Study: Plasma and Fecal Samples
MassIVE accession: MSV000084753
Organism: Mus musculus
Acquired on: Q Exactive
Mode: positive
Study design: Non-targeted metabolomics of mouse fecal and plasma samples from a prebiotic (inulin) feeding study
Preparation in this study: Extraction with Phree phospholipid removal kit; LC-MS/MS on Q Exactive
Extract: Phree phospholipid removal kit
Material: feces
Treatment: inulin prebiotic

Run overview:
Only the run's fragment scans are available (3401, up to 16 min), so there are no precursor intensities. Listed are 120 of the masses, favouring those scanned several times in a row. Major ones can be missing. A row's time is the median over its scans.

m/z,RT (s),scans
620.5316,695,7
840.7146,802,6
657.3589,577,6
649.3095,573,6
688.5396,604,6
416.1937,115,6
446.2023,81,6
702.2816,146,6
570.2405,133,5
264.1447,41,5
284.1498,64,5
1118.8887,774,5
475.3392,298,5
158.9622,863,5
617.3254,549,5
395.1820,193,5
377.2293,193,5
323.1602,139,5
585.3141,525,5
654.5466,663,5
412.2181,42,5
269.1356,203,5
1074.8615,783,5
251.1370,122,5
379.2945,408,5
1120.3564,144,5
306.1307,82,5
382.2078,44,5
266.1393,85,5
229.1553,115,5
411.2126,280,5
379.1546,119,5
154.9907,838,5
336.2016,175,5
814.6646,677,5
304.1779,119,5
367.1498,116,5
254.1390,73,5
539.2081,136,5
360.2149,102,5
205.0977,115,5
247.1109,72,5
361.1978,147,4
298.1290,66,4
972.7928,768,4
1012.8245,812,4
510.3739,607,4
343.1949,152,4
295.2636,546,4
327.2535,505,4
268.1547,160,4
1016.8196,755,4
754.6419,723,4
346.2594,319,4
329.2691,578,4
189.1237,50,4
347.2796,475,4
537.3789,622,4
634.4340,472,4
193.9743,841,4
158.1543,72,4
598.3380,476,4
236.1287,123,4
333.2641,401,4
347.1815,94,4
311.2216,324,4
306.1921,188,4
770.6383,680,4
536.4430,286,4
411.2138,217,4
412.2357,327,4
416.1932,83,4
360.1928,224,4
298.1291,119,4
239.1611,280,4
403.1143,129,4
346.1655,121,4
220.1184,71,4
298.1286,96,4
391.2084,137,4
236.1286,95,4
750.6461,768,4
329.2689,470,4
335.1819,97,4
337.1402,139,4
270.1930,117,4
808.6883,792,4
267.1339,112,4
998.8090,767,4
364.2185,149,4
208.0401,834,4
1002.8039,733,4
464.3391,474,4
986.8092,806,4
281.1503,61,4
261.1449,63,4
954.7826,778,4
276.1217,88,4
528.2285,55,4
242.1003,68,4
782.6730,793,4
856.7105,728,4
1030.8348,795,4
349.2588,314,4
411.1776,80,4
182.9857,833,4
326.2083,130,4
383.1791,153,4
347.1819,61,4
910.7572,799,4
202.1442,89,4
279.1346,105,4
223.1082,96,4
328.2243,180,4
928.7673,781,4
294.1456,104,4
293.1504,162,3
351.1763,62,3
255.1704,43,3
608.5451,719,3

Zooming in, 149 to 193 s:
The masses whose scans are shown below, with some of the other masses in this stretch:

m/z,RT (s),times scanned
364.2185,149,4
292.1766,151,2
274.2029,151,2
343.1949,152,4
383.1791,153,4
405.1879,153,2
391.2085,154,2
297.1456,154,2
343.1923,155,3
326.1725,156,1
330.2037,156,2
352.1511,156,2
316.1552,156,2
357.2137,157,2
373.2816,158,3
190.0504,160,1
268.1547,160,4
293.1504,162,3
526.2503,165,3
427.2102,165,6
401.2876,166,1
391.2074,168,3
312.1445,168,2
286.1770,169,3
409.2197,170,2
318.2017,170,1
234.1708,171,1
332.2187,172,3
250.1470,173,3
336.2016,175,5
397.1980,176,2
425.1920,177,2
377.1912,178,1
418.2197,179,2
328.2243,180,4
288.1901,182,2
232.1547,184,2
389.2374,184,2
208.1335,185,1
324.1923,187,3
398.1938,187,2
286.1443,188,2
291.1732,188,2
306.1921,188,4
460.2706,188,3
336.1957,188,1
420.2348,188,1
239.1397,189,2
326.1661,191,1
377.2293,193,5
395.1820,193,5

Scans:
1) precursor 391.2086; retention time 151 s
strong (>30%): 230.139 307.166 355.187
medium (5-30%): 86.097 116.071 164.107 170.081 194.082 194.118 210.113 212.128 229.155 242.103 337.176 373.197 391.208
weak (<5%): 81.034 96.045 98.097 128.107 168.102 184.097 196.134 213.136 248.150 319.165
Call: Ion C17H31N2O8+, likely [M+H]+ of C17H30N2O8; structure open. Estimated probability 0.99. Class: Carboxylic acids and derivatives.
Candidates for C17H30N2O8 [M+H]+, with the chance of each:
CC(C)CC(NCC(=O)C(O)C(O)C(O)CO)C(=O)N1CCCC1C(=O)O (in silico), p=15%
other, p=85%
Assigned peaks:
391.208 C17H31N2O8+ precursor
373.197 C17H29N2O7+ (loss of H2O)
355.187 C17H27N2O6+ (loss of 2 H2O)
337.176 C17H25N2O5+ (loss of 3 H2O)
307.166 C16H23N2O4+
242.103 C11H16NO5+
230.139 C11H20NO4+
229.155 C11H21N2O3+
212.128 C11H18NO3+
210.113 C11H16NO3+
194.118 C11H16NO2+
194.082 C10H12NO3+
170.081 C8H12NO3+
164.107 C10H14NO+
116.071 C5H10NO2+
86.097 C5H12N+

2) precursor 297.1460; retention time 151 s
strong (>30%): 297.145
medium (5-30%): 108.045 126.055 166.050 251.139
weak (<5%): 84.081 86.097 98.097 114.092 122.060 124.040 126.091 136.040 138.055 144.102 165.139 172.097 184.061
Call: Ion C14H21N2O5+, likely [M+H]+ of C14H20N2O5; structure open. Estimated probability 0.95. Class: Carboxylic acids and derivatives.
Assigned peaks:
297.145 C14H21N2O5+ precursor
251.139 C13H19N2O3+ (loss of CH2O2)
184.061 C8H10NO4+
166.050 C8H8NO3+
144.102 C7H14NO2+
138.055 C7H8NO2+
136.040 C7H6NO2+
126.055 C6H8NO2+
124.040 C6H6NO2+
122.060 C7H8NO+
114.092 C6H12NO+
108.045 C6H6NO+
86.097 C5H12N+
84.081 C5H10N+

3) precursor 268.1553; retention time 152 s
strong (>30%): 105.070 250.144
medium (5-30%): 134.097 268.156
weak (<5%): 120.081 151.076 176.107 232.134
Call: Level 3: related to the [M+H]+ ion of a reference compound, OCC(O)C(O)C(O)C(CO)NCCc1ccccc1, with -H2O (-18.0106 Da). Ion formula C14H22NO4+. Probably water lost: an anhydro form, or an in-source dehydration ion of the same compound; the site is not known. The link is tentative.
Assigned peaks:
268.156 C14H22NO4+ precursor
250.144 C14H20NO3+ (loss of H2O)
232.134 C14H18NO2+ (loss of 2 H2O)
176.107 C11H14NO+ (loss of C3H8O3)
134.097 C9H12N+
105.070 C8H9+

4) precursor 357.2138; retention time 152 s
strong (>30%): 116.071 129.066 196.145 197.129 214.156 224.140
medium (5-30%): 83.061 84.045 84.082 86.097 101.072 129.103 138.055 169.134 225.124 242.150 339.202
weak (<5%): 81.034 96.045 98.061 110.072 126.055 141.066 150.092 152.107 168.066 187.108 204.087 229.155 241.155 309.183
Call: Ion C16H29N4O5+, likely [M+H]+ of C16H28N4O5; structure open. Estimated probability 0.99. Class: Carboxylic acids and derivatives.
Candidates for C16H28N4O5 [M+H]+, with the chance of each:
Gln-Leu-Pro, CC(C)CC(NC(=O)C(N)CCC(N)=O)C(=O)N1CCCC1C(=O)O, p=46%
Gln-Ile-Pro, CCC(C)C(NC(=O)C(N)CCC(N)=O)C(=O)N1CCCC1C(=O)O, p=12%
other, p=42%
Assigned peaks:
339.202 C16H27N4O4+ (loss of H2O)
242.150 C11H20N3O3+
241.155 C12H21N2O3+
225.124 C11H17N2O3+
224.140 C11H18N3O2+
214.156 C10H20N3O2+
197.129 C10H17N2O2+
196.145 C10H18N3O+
169.134 C9H17N2O+
152.107 C9H14NO+
138.055 C7H8NO2+
129.103 C6H13N2O+
129.066 C5H9N2O2+
126.055 C6H8NO2+
116.071 C5H10NO2+
110.072 C5H8N3+
101.072 C4H9N2O+
86.097 C5H12N+
84.082 C5H10N+
84.045 C4H6NO+
83.061 C4H7N2+

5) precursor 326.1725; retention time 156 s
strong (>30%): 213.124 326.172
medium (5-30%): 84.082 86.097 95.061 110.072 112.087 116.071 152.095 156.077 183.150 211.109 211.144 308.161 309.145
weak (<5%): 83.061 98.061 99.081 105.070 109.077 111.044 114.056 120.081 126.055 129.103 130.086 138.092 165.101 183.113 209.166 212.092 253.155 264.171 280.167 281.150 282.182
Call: [M+H]+ of C15H23N3O5; a weak lead is O=C(O)C1CCCN1C(=O)C1CCCN1C(=O)C1CC(O)CN1 or something close to it. Estimated probability 0.56.
Assigned peaks:
326.172 C15H24N3O5+ precursor
309.145 C15H21N2O5+ (loss of NH3)
308.161 C15H22N3O4+ (loss of H2O)
282.182 C14H24N3O3+ (loss of CO2)
281.150 C14H21N2O4+ (loss of CH3NO)
280.167 C14H22N3O3+ (loss of CH2O2)
264.171 C14H22N3O2+ (loss of CH2O3)
253.155 C13H21N2O3+ (loss of C2H3NO2)
213.124 C10H17N2O3+
211.144 C11H19N2O2+
211.109 C10H15N2O3+
183.150 C10H19N2O+
183.113 C9H15N2O2+
156.077 C6H10N3O2+
138.092 C8H12NO+
129.103 C6H13N2O+
126.055 C6H8NO2+
120.081 C8H10N+
116.071 C5H10NO2+
114.056 C5H8NO2+
112.087 C5H10N3+
111.044 C6H7O2+
110.072 C5H8N3+
105.070 C8H9+
98.061 C5H8NO+
95.061 C5H7N2+
86.097 C5H12N+
84.082 C5H10N+
83.061 C4H7N2+

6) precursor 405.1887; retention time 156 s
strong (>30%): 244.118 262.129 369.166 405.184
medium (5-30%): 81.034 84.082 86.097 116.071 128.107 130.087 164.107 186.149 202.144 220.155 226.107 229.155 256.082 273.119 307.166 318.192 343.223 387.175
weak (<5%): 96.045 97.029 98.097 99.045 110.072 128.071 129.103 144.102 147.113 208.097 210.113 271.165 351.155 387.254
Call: Ion C17H29N2O9+, likely [M+H]+ of C17H28N2O9; structure open. Estimated probability 0.92. Class: Carboxylic acids and derivatives.
Assigned peaks:
405.184 C17H29N2O9+ precursor
369.166 C17H25N2O7+ (loss of 2 H2O)
351.155 C17H23N2O6+ (loss of 3 H2O)
318.192 C15H28NO6+ (loss of C2HNO3)
307.166 C16H23N2O4+
273.119 C9H21O9+
262.129 C11H20NO6+
256.082 C11H14NO6+
244.118 C11H18NO5+
229.155 C11H21N2O3+
226.107 C11H16NO4+
220.155 C10H22NO4+
202.144 C10H20NO3+
186.149 C10H20NO2+
164.107 C10H14NO+
147.113 C6H15N2O2+
130.087 C6H12NO2+
129.103 C6H13N2O+
128.107 C7H14NO+
128.071 C6H10NO2+
116.071 C5H10NO2+
86.097 C5H12N+
84.082 C5H10N+
81.034 C5H5O+

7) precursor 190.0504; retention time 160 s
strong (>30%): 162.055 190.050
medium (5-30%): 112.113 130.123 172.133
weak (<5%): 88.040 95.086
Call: Tentatively Kynurenic acid, O=C(O)c1cc(=O)c2ccccc2[nH]1 (C10H7NO3, [M+H]+). Estimated probability 0.61. Class: Quinolines and derivatives.
Candidates for C10H7NO3 [M+H]+, with the chance of each:
Kynurenic acid, O=C(O)c1cc(=O)c2ccccc2[nH]1, p=61%
8-hydroxy-2-quinolinecarboxylic acid, O=C(O)c1ccc2cccc(O)c2n1, p=10%
other, p=29%
Assigned peaks:
190.050 C10H8NO3+ precursor
162.055 C9H8NO2+ (loss of CO)

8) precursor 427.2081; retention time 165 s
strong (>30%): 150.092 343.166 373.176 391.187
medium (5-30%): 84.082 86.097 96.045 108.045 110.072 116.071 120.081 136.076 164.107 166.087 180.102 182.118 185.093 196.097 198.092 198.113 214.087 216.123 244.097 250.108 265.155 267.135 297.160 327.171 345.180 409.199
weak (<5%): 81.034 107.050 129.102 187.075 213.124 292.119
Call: Tentative composition C20H31N2O8+. Estimated probability 0.50.
Assigned peaks:
409.199 C20H29N2O7+ (loss of H2O)
391.187 C20H27N2O6+ (loss of 2 H2O)
373.176 C20H25N2O5+ (loss of 3 H2O)
345.180 C19H25N2O4+
343.166 C19H23N2O4+
327.171 C19H23N2O3+
297.160 C18H21N2O2+
292.119 C15H18NO5+
267.135 C13H19N2O4+
265.155 C14H21N2O3+
250.108 C13H16NO4+
216.123 C10H18NO4+
214.087 C13H12NO2+
213.124 C10H17N2O3+
198.113 C10H16NO3+
198.092 C13H12NO+
196.097 C10H14NO3+
187.075 C12H11O2+
185.093 C8H13N2O3+
182.118 C10H16NO2+
180.102 C10H14NO2+
166.087 C9H12NO2+
164.107 C10H14NO+
150.092 C9H12NO+
136.076 C8H10NO+
129.102 C6H13N2O+
120.081 C8H10N+
116.071 C5H10NO2+
108.045 C6H6NO+
96.045 C5H6NO+
86.097 C5H12N+
84.082 C5H10N+
81.034 C5H5O+

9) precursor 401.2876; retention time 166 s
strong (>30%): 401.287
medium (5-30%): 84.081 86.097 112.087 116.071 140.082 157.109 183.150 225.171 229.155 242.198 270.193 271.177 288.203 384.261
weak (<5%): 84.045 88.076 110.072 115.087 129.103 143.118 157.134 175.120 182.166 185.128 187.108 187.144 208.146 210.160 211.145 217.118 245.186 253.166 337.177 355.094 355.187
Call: [M+H]+ of C18H36N6O4; probably isoleucylleucylarginine, CCC(C)C(N)C(=O)NC(CC(C)C)C(=O)NC(CCCN=C(N)N)C(=O)O or a near isomer. Estimated probability 0.82. Class: Polypeptides.
Assigned peaks:
401.287 C18H37N6O4+ precursor
384.261 C18H34N5O4+ (loss of NH3)
288.203 C12H26N5O3+
271.177 C12H23N4O3+
270.193 C12H24N5O2+
253.166 C12H21N4O2+
245.186 C12H25N2O3+
242.198 C11H24N5O+
229.155 C11H21N2O3+
225.171 C11H21N4O+
211.145 C11H19N2O2+
210.160 C11H20N3O+
187.144 C9H19N2O2+
187.108 C8H15N2O3+
185.128 C9H17N2O2+
183.150 C10H19N2O+
182.166 C10H20N3+
175.120 C6H15N4O2+
157.134 C8H17N2O+
157.109 C6H13N4O+
143.118 C7H15N2O+
140.082 C6H10N3O+
129.103 C6H13N2O+
116.071 C5H10NO2+
115.087 C5H11N2O+
112.087 C5H10N3+
110.072 C5H8N3+
88.076 C4H10NO+
86.097 C5H12N+
84.081 C5H10N+
84.045 C4H6NO+

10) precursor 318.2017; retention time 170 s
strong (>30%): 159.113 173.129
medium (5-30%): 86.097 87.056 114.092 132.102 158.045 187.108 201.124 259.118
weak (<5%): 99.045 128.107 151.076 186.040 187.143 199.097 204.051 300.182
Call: Tentative composition C14H28N3O5+. Estimated probability 0.71.
Assigned peaks:
201.124 C9H17N2O3+
187.108 C8H15N2O3+
173.129 C8H17N2O2+
159.113 C7H15N2O2+
158.045 C6H8NO4+
132.102 C6H14NO2+
114.092 C6H12NO+
87.056 C3H7N2O+
86.097 C5H12N+

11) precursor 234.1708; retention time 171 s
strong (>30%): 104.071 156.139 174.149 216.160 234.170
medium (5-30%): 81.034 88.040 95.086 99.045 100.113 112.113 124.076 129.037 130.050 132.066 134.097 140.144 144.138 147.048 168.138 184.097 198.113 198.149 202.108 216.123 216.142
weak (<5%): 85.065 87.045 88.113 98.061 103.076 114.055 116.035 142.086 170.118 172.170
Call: Ion C11H24NO4+, likely [M+H]+ of C11H23NO4; structure open. Estimated probability 0.82.
Assigned peaks:
234.170 C11H24NO4+ precursor
216.160 C11H22NO3+ (loss of H2O)
198.149 C11H20NO2+ (loss of 2 H2O)
174.149 C9H20NO2+ (loss of C2H4O2)
168.138 C10H18NO+
156.139 C9H18NO+ (loss of C2H6O3)
144.138 C8H18NO+ (loss of C3H6O3)
140.144 C9H18N+ (loss of C2H6O4)
134.097 C9H12N+
132.066 C5H10NO3+
124.076 C7H10NO+
114.055 C5H8NO2+
112.113 C7H14N+
104.071 C4H10NO2+
100.113 C6H14N+
99.045 C5H7O2+
95.086 C7H11+
88.040 C3H6NO2+
85.065 C5H9O+
81.034 C5H5O+

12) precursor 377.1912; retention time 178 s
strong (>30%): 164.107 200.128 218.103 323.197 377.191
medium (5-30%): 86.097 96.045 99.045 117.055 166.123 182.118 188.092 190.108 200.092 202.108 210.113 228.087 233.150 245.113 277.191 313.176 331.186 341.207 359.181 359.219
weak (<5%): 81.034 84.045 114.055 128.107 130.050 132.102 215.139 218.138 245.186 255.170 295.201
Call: Ion C16H29N2O8+, likely [M+H]+ of C16H28N2O8; structure open. A better scan would help confirm this. Estimated probability 0.83.
Assigned peaks:
377.191 C16H29N2O8+ precursor
359.181 C16H27N2O7+ (loss of H2O)
331.186 C15H27N2O6+ (loss of CH2O2)
313.176 C15H25N2O5+ (loss of CH2O2 + H2O)
255.170 C13H23N2O3+
245.186 C12H25N2O3+
245.113 C10H17N2O5+
233.150 C10H21N2O4+
228.087 C10H14NO5+
218.138 C10H20NO4+
218.103 C9H16NO5+
210.113 C11H16NO3+
202.108 C9H16NO4+
200.128 C10H18NO3+
200.092 C9H14NO4+
190.108 C8H16NO4+
188.092 C8H14NO4+
182.118 C10H16NO2+
166.123 C10H16NO+
164.107 C10H14NO+
132.102 C6H14NO2+
117.055 C5H9O3+
99.045 C5H7O2+
96.045 C5H6NO+
86.097 C5H12N+

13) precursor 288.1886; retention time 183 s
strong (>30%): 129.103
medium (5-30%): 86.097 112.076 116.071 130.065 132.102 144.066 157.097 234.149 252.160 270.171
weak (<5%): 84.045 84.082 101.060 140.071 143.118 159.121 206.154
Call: Small ions: 132.102 C6H14NO2+, 86.097 C5H12N+. Formula: undetermined. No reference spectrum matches.

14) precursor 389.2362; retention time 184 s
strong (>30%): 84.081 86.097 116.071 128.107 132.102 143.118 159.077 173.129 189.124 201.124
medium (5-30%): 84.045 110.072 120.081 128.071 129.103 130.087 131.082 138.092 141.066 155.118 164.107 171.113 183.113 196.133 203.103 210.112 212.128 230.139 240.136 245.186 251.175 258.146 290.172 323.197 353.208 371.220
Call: Small ions: 159.077 C6H11N2O3+, 143.118 C7H15N2O+, 141.066 C6H9N2O2+, 138.092 C8H12NO+, 132.102 C6H14NO2+, 131.082 C5H11N2O2+, 130.087 C6H12NO2+, 129.103 C6H13N2O+, 128.107 C7H14NO+, 128.071 C6H10NO2+, 120.081 C8H10N+, 116.071 C5H10NO2+, 86.097 C5H12N+, 84.081 C5H10N+, 84.045 C4H6NO+. Formula: undetermined. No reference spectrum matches.

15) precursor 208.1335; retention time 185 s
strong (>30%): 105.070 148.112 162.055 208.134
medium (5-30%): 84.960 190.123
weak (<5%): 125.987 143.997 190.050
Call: Tentative composition C12H18NO2+. Estimated probability 0.74.
Assigned peaks:
208.134 C12H18NO2+ precursor
190.123 C12H16NO+ (loss of H2O)
148.112 C10H14N+ (loss of C2H4O2)
105.070 C8H9+

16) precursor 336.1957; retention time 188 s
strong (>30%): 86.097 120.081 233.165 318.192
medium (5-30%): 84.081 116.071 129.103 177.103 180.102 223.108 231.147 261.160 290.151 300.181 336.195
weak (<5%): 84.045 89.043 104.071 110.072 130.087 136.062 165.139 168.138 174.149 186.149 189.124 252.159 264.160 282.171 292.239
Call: Small ions: 129.103 C6H13N2O+, 120.081 C8H10N+, 116.071 C5H10NO2+, 86.097 C5H12N+, 84.081 C5H10N+. Tentative formulas, best first: C14H30N3O4S+, score 0.10. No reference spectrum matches.

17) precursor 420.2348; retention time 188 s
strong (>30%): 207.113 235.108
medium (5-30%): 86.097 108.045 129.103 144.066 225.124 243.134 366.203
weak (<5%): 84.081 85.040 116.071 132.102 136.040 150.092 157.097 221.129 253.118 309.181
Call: Neutral losses: 3 H2O to 366.203. Small ions: 144.066 C6H10NO3+, 129.103 C6H13N2O+, 108.045 C6H6NO+, 86.097 C5H12N+. Tentative formulas, best first: C18H34N3O8+, score 0.11. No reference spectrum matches.

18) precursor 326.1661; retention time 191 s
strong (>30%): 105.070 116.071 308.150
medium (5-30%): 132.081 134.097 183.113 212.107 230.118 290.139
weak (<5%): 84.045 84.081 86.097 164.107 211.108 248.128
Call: Small ions: 134.097 C9H12N+, 132.081 C9H10N+, 116.071 C5H10NO2+, 105.070 C8H9+. Formula: undetermined. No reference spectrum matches.

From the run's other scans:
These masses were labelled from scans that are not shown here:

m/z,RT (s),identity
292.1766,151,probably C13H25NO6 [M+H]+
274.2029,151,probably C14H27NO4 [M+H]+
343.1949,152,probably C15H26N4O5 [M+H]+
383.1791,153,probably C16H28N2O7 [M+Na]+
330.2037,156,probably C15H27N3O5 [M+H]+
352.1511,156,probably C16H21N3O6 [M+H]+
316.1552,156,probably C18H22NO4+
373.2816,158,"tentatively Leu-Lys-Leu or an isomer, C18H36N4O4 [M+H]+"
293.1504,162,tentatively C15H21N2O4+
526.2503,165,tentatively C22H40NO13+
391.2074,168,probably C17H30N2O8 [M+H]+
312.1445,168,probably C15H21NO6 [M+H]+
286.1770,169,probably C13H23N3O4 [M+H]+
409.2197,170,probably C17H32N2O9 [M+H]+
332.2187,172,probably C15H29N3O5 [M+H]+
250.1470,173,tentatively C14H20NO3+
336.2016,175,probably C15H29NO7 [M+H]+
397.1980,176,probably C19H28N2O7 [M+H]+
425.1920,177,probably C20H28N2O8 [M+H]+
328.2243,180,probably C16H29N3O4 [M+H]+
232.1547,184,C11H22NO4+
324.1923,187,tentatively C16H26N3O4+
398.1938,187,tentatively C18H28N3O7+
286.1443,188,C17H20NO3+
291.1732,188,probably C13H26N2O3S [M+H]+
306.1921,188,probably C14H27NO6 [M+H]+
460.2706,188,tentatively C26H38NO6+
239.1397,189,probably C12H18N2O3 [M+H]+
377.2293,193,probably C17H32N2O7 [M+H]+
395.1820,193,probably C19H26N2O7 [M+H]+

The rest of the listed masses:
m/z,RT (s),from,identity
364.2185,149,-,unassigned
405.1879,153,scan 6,probably C17H28N2O9 [M+H]+
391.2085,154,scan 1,probably C17H30N2O8 [M+H]+
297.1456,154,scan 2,probably C14H20N2O5 [M+H]+
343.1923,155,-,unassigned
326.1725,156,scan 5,"tentatively O=C(O)C1CCCN1C(=O)C1CCCN1C(=O)C1CC(O)CN1 or an isomer, C15H23N3O5 [M+H]+"
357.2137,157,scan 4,probably C16H28N4O5 [M+H]+
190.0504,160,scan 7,"tentatively Kynurenic acid, C10H7NO3 [M+H]+"
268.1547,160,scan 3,C14H22NO4+
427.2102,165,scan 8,tentatively C20H31N2O8+
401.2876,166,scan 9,"likely isoleucylleucylarginine or an isomer, C18H36N6O4 [M+H]+"
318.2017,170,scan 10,tentatively C14H28N3O5+
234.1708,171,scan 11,probably C11H23NO4 [M+H]+
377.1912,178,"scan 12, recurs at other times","probably C16H28N2O8 [M+H]+ (perhaps background, or a peak's tail)"
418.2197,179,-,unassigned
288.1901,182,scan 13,unassigned
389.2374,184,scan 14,unassigned
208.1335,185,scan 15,tentatively C12H18NO2+
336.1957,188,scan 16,unassigned
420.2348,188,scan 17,unassigned
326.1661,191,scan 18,unassigned